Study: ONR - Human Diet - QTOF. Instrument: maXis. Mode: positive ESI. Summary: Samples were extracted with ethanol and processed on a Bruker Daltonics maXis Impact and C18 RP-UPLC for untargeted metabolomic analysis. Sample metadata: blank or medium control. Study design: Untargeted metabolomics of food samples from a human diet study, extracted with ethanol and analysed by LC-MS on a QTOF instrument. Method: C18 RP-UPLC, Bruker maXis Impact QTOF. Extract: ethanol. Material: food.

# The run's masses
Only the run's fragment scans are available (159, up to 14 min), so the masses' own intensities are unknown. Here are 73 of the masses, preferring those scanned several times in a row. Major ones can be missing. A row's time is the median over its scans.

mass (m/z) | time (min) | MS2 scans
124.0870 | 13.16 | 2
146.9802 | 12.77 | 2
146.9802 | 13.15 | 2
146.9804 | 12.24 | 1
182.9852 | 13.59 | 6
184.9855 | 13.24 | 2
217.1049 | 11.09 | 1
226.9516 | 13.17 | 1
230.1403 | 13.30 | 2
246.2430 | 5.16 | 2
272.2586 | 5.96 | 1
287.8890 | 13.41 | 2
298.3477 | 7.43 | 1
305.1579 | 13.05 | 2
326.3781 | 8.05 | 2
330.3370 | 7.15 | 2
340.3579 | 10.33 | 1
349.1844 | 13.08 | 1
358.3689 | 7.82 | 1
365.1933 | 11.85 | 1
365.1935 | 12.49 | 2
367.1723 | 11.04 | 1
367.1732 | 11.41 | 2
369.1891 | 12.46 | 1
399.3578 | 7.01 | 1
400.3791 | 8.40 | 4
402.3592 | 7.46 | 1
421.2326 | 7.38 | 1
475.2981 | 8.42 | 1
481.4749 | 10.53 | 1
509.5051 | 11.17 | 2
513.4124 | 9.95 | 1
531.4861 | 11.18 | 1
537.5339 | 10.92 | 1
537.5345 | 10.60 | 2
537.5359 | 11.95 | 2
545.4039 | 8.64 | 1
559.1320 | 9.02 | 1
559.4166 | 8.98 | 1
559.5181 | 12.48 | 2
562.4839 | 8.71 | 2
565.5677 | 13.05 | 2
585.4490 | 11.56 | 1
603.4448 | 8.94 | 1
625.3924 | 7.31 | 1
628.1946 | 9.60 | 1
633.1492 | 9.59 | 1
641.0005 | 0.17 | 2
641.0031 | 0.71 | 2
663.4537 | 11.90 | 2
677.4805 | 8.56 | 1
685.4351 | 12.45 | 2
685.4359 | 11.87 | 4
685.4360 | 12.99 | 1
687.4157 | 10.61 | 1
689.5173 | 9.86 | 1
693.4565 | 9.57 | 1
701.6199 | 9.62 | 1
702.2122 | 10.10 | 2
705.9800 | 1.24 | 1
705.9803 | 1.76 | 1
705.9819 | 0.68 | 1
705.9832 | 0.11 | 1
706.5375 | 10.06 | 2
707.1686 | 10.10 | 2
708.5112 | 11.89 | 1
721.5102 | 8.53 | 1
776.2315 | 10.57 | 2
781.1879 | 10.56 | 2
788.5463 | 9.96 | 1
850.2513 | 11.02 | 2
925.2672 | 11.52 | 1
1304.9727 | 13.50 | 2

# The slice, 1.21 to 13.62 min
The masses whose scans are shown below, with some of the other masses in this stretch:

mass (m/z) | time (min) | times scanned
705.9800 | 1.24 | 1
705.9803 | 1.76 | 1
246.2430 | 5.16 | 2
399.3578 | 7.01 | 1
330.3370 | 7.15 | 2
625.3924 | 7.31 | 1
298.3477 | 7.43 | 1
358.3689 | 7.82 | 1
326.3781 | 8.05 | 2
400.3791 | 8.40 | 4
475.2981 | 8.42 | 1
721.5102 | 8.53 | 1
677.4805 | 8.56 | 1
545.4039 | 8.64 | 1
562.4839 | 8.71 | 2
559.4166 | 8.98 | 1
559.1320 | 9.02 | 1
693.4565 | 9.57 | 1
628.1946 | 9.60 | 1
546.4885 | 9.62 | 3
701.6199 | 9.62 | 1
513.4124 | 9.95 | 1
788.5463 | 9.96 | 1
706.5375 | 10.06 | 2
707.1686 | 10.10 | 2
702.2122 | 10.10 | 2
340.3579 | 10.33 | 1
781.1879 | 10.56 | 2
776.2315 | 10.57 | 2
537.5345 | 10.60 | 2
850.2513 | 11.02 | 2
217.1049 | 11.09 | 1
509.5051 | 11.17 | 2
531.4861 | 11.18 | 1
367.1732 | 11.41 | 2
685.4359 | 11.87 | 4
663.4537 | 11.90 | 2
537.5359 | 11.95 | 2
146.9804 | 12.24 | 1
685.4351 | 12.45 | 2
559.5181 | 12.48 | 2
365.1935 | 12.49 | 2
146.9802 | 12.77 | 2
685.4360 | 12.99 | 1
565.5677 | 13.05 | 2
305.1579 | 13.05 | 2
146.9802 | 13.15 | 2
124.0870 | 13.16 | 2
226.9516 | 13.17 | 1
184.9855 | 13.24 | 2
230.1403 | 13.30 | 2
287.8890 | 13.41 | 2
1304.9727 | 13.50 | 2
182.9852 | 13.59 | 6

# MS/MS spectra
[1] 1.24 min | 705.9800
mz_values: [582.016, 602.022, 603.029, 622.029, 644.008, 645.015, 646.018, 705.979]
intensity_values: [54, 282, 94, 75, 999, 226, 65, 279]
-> Formula only (level 4): C19H22FNO20S2, [M+K]+.
Assigned peaks: 705.979: precursor | 644.008: C19H22FKO19S+• | 622.029: C19H21KNO20+ (HFS2 lost) | 603.029: C19H20FO19S+ (H2KNOS lost) | 602.022: C17H22FKNO17S+ (C2O3S lost)

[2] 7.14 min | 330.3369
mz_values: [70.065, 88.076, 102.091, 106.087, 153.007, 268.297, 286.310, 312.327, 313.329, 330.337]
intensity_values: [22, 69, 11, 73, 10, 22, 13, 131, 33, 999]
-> Ion formula C20H44NO2+; adduct and structure open. Likely class: Fatty Acyls.
Assigned peaks: 330.337: precursor | 312.327: C20H42NO+ (H2O lost) | 286.310: C18H40NO+ (C2H4O lost)

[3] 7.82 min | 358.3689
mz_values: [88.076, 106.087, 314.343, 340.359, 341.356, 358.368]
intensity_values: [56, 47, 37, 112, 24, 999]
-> Ion formula C22H48NO2+; adduct and structure open.
Assigned peaks: 358.368: precursor | 340.359: C22H46NO+ (H2O lost)

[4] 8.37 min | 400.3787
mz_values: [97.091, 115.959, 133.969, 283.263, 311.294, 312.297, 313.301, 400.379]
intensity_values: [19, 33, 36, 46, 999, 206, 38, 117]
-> Tentative composition C24H50NO3+.
Assigned peaks: 400.379: precursor | 311.294: C20H39O2+ (C4H11NO lost) | 283.263: C18H35O2+ (C6H15NO lost)
Candidates for C24H50NO3 [M]+, with the chance of each: 2-hydroxyethyl-dimethyl-(2-octadecanoyloxyethyl)azanium, CCCCCCCCCCCCCCCCCC(=O)OCC[N+](C)(C)CCO, p=0.45 | not listed, p=0.55

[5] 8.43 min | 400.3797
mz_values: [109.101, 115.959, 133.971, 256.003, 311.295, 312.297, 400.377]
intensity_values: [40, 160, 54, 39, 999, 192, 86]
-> Tentative composition C24H50NO3+.
Assigned peaks: 400.377: precursor | 311.295: C20H39O2+ (C4H11NO lost) | 109.101: C8H13+
Candidates for C24H50NO3 [M]+, with the chance of each: 2-hydroxyethyl-dimethyl-(2-octadecanoyloxyethyl)azanium, CCCCCCCCCCCCCCCCCC(=O)OCC[N+](C)(C)CCO, p=0.45 | not listed, p=0.55

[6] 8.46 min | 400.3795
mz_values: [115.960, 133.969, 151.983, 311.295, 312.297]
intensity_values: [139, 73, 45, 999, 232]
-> Tentative composition C24H50NO3+.
Assigned peaks: 311.295: C20H39O2+ (C4H11NO lost)
Candidates for C24H50NO3 [M]+, with the chance of each: 2-hydroxyethyl-dimethyl-(2-octadecanoyloxyethyl)azanium, CCCCCCCCCCCCCCCCCC(=O)OCC[N+](C)(C)CCO, p=0.42 | not listed, p=0.58

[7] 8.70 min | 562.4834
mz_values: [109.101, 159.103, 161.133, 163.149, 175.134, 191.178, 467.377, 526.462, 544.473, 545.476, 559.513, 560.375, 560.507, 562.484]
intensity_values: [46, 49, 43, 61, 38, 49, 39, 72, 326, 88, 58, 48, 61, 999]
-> Ion formula C35H64NO4+; adduct and structure open.
Assigned peaks: 562.484: precursor | 544.473: C35H62NO3+ (H2O lost) | 526.462: C35H60NO2+ (2 H2O lost) | 175.134: C9H19O3+ | 163.149: C12H19+ | 161.133: C12H17+ | 109.101: C8H13+

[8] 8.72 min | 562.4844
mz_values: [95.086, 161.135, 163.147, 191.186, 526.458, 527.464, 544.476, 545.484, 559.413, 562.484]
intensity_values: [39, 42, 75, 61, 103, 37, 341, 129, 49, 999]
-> Ion formula C35H64NO4+; adduct and structure open. A better scan would help confirm this.

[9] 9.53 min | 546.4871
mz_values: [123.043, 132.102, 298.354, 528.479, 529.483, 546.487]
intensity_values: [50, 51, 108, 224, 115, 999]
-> Tentative composition C35H64NO3+.
Assigned peaks: 546.487: precursor | 528.479: C35H62NO2+ (H2O lost) | 132.102: C6H14NO2+

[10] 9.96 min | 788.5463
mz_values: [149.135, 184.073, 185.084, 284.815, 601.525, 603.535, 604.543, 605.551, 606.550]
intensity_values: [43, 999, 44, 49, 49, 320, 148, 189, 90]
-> Lipid: PS 36:2 (C42H78NO10P, [M+H]+).
Assigned peaks: 605.551: C39H73O4+ (C3H6NO6P lost) | 604.543: C35H75NO4P+ (C7H4O6 lost) | 603.535: C39H71O4+ (C3H8NO6P lost)

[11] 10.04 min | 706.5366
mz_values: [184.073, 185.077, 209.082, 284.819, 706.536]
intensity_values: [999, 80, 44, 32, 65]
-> Likely the lipid PC 30:0 (C38H76NO8P, [M+H]+).
Assigned peaks: 706.536: precursor | 184.073: C5H15NO4P+

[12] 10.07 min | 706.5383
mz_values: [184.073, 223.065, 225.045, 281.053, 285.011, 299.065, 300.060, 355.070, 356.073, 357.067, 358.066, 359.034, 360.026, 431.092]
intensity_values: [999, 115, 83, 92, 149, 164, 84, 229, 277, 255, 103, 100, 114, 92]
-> [M+H]+ of PC 30:0, C38H76NO8P (rule-based lipid annotation).
Assigned peaks: 184.073: C5H15NO4P+

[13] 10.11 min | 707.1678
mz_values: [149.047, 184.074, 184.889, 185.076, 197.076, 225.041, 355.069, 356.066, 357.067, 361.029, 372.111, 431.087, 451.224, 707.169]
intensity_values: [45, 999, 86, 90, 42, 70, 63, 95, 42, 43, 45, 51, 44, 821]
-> Likely siloxane background ion. A better scan would help confirm this.

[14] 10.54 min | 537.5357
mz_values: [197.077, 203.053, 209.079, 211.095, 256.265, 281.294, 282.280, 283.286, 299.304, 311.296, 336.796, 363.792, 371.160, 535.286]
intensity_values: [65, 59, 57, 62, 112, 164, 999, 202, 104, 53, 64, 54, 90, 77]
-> Tentatively N-[2-(hexadecanoylamino)ethyl]hexadecanamide, CCCCCCCCCCCCCCCC(=O)NCCNC(=O)CCCCCCCCCCCCCCC or a related isomer (C34H68N2O2, [M+H]+). Likely class: Fatty Acyls.
Assigned peaks: 282.280: C18H36NO+

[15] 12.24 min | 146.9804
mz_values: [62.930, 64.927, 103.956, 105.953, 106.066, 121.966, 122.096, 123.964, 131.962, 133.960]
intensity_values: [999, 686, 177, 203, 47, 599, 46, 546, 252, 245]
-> Likely inorganic or metal-containing ion.

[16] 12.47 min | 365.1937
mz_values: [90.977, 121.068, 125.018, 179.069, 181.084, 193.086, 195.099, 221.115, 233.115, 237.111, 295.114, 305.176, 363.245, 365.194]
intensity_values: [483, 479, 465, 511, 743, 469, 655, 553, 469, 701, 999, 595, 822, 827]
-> Tentative composition C18H30NaO6+.

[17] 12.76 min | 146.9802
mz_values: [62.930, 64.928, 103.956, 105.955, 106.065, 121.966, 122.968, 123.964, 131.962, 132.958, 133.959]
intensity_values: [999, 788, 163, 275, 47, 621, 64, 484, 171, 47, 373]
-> Likely inorganic or metal-containing ion.

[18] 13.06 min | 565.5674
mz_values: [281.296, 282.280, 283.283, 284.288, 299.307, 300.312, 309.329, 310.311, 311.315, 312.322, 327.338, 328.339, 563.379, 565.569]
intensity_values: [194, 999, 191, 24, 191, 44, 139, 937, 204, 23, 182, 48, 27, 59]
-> Tentatively N-[2-(hexadecanoylamino)ethyl]octadecanamide, CCCCCCCCCCCCCCCCCC(=O)NCCNC(=O)CCCCCCCCCCCCCCC or a related isomer (C36H72N2O2, [M+H]+). Likely class: Fatty Acyls.
Assigned peaks: 565.569: precursor | 327.338: C20H43N2O+ | 310.311: C20H40NO+ | 299.307: C18H39N2O+ | 282.280: C18H36NO+ | 281.296: C18H37N2+
Candidates for C36H72N2O2 [M+H]+, with the chance of each: N-[2-(hexadecanoylamino)ethyl]octadecanamide, CCCCCCCCCCCCCCCCCC(=O)NCCNC(=O)CCCCCCCCCCCCCCC, p=0.43 | not listed, p=0.57

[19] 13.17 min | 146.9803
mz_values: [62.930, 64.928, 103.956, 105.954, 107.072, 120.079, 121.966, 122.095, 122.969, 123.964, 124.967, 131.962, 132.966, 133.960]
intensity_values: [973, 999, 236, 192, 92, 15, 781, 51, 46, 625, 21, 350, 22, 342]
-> Likely inorganic or metal-containing ion.

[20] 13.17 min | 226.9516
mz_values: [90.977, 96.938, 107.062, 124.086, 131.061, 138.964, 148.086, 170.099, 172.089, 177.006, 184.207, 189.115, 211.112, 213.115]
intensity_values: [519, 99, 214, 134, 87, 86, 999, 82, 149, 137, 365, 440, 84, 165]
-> Likely salt cluster ion. A better scan would help confirm this.

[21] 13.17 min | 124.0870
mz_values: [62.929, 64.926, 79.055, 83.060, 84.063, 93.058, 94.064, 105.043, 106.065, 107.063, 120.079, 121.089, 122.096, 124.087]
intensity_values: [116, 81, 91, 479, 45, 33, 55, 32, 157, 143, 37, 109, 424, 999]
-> Ion formula C6H10N3+; adduct and structure open.

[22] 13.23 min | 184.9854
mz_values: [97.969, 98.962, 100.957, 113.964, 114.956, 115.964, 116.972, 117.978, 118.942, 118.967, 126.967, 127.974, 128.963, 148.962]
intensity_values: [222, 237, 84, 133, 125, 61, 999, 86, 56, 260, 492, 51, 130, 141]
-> Likely inorganic or metal-containing ion.

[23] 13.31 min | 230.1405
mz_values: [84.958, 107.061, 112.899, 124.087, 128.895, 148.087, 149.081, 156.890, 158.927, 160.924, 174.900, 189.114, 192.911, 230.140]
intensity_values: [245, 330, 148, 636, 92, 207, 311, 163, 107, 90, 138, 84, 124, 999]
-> Tentative composition C12H16N5+. A better scan would help confirm this.
Assigned peaks: 230.140: precursor | 189.114: C10H13N4+ (C2H3N lost) | 149.081: C7H9N4+ (C5H7N lost) | 148.087: C8H10N3+ (C4H6N2 lost) | 124.087: C6H10N3+ (C6H6N2 lost) | 107.061: C6H7N2+ (C6H9N3 lost)

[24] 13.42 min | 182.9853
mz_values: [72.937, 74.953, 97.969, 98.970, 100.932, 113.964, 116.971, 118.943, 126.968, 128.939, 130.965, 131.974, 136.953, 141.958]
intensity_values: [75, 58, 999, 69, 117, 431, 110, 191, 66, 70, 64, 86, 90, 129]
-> Likely inorganic or metal-containing ion.

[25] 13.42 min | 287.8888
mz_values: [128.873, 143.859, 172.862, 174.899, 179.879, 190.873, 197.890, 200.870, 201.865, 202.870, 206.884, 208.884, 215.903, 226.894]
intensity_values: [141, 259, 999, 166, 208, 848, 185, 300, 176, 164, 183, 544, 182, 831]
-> Likely inorganic or metal-containing ion.

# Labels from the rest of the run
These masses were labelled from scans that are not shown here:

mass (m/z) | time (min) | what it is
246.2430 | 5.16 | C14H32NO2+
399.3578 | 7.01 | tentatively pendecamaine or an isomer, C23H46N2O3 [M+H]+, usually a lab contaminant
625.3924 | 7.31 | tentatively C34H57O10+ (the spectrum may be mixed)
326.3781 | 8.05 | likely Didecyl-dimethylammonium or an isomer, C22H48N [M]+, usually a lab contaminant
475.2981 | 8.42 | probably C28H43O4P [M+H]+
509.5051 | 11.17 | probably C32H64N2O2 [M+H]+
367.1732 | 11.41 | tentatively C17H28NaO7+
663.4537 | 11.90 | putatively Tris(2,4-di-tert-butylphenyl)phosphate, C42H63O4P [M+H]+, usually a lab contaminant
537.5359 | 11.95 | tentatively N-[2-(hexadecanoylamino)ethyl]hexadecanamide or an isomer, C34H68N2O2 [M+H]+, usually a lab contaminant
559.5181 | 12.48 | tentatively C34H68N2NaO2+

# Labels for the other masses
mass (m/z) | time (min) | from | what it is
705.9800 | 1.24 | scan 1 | probably C19H22FNO20S2 [M+K]+
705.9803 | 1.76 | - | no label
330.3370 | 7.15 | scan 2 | C20H44NO2+
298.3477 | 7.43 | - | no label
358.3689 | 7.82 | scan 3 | C22H48NO2+
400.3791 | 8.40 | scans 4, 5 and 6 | tentatively C24H50NO3+
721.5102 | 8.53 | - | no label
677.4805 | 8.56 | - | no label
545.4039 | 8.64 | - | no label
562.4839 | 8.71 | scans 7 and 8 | C35H64NO4+
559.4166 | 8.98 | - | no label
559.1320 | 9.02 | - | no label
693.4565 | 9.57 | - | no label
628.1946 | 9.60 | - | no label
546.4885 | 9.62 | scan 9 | tentatively C35H64NO3+
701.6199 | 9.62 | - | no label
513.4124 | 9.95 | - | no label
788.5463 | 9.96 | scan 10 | PS 36:2, C42H78NO10P [M+H]+
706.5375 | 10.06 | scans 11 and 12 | likely PC 30:0, C38H76NO8P [M+H]+
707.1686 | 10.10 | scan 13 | probably a siloxane background ion
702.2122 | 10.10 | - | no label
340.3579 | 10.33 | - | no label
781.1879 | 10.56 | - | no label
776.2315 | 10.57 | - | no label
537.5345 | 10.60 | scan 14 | tentatively N-[2-(hexadecanoylamino)ethyl]hexadecanamide or an isomer, C34H68N2O2 [M+H]+, usually a lab contaminant
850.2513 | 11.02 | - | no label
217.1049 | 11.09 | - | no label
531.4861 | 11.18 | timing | probably [M+Na]+ of the molecule that gives 509.5051 (C32H64N2O2)
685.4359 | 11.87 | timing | probably [M+Na]+ of the molecule that gives 663.4537 (putatively Tris(2,4-di-tert-butylphenyl)phosphate), usually a lab contaminant
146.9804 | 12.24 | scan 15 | probably an inorganic or metal-containing ion
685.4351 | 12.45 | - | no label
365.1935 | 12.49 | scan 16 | tentatively C18H30NaO6+
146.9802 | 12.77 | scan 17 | probably an inorganic or metal-containing ion
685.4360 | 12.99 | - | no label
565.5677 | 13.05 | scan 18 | tentatively N-[2-(hexadecanoylamino)ethyl]octadecanamide or an isomer, C36H72N2O2 [M+H]+, usually a lab contaminant
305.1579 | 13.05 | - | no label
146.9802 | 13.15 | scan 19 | probably an inorganic or metal-containing ion
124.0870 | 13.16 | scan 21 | probably C6H10N3+
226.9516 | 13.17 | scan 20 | probably a salt cluster ion
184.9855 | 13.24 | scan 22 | probably an inorganic or metal-containing ion
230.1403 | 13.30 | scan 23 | tentatively C12H16N5+
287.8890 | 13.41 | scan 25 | probably an inorganic or metal-containing ion
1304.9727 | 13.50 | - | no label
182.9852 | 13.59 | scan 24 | probably an inorganic or metal-containing ion

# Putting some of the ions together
- At 11.17 min, 2 masses probably come from one molecule, C32H64N2O2: 509.5051 [M+H]+ and 531.4861 [M+Na]+.
- At 11.90 min, 2 masses probably come from one molecule, putatively Tris(2,4-di-tert-butylphenyl)phosphate (C42H63O4P), usually a lab contaminant: 663.4537 [M+H]+ and 685.4359 [M+Na]+.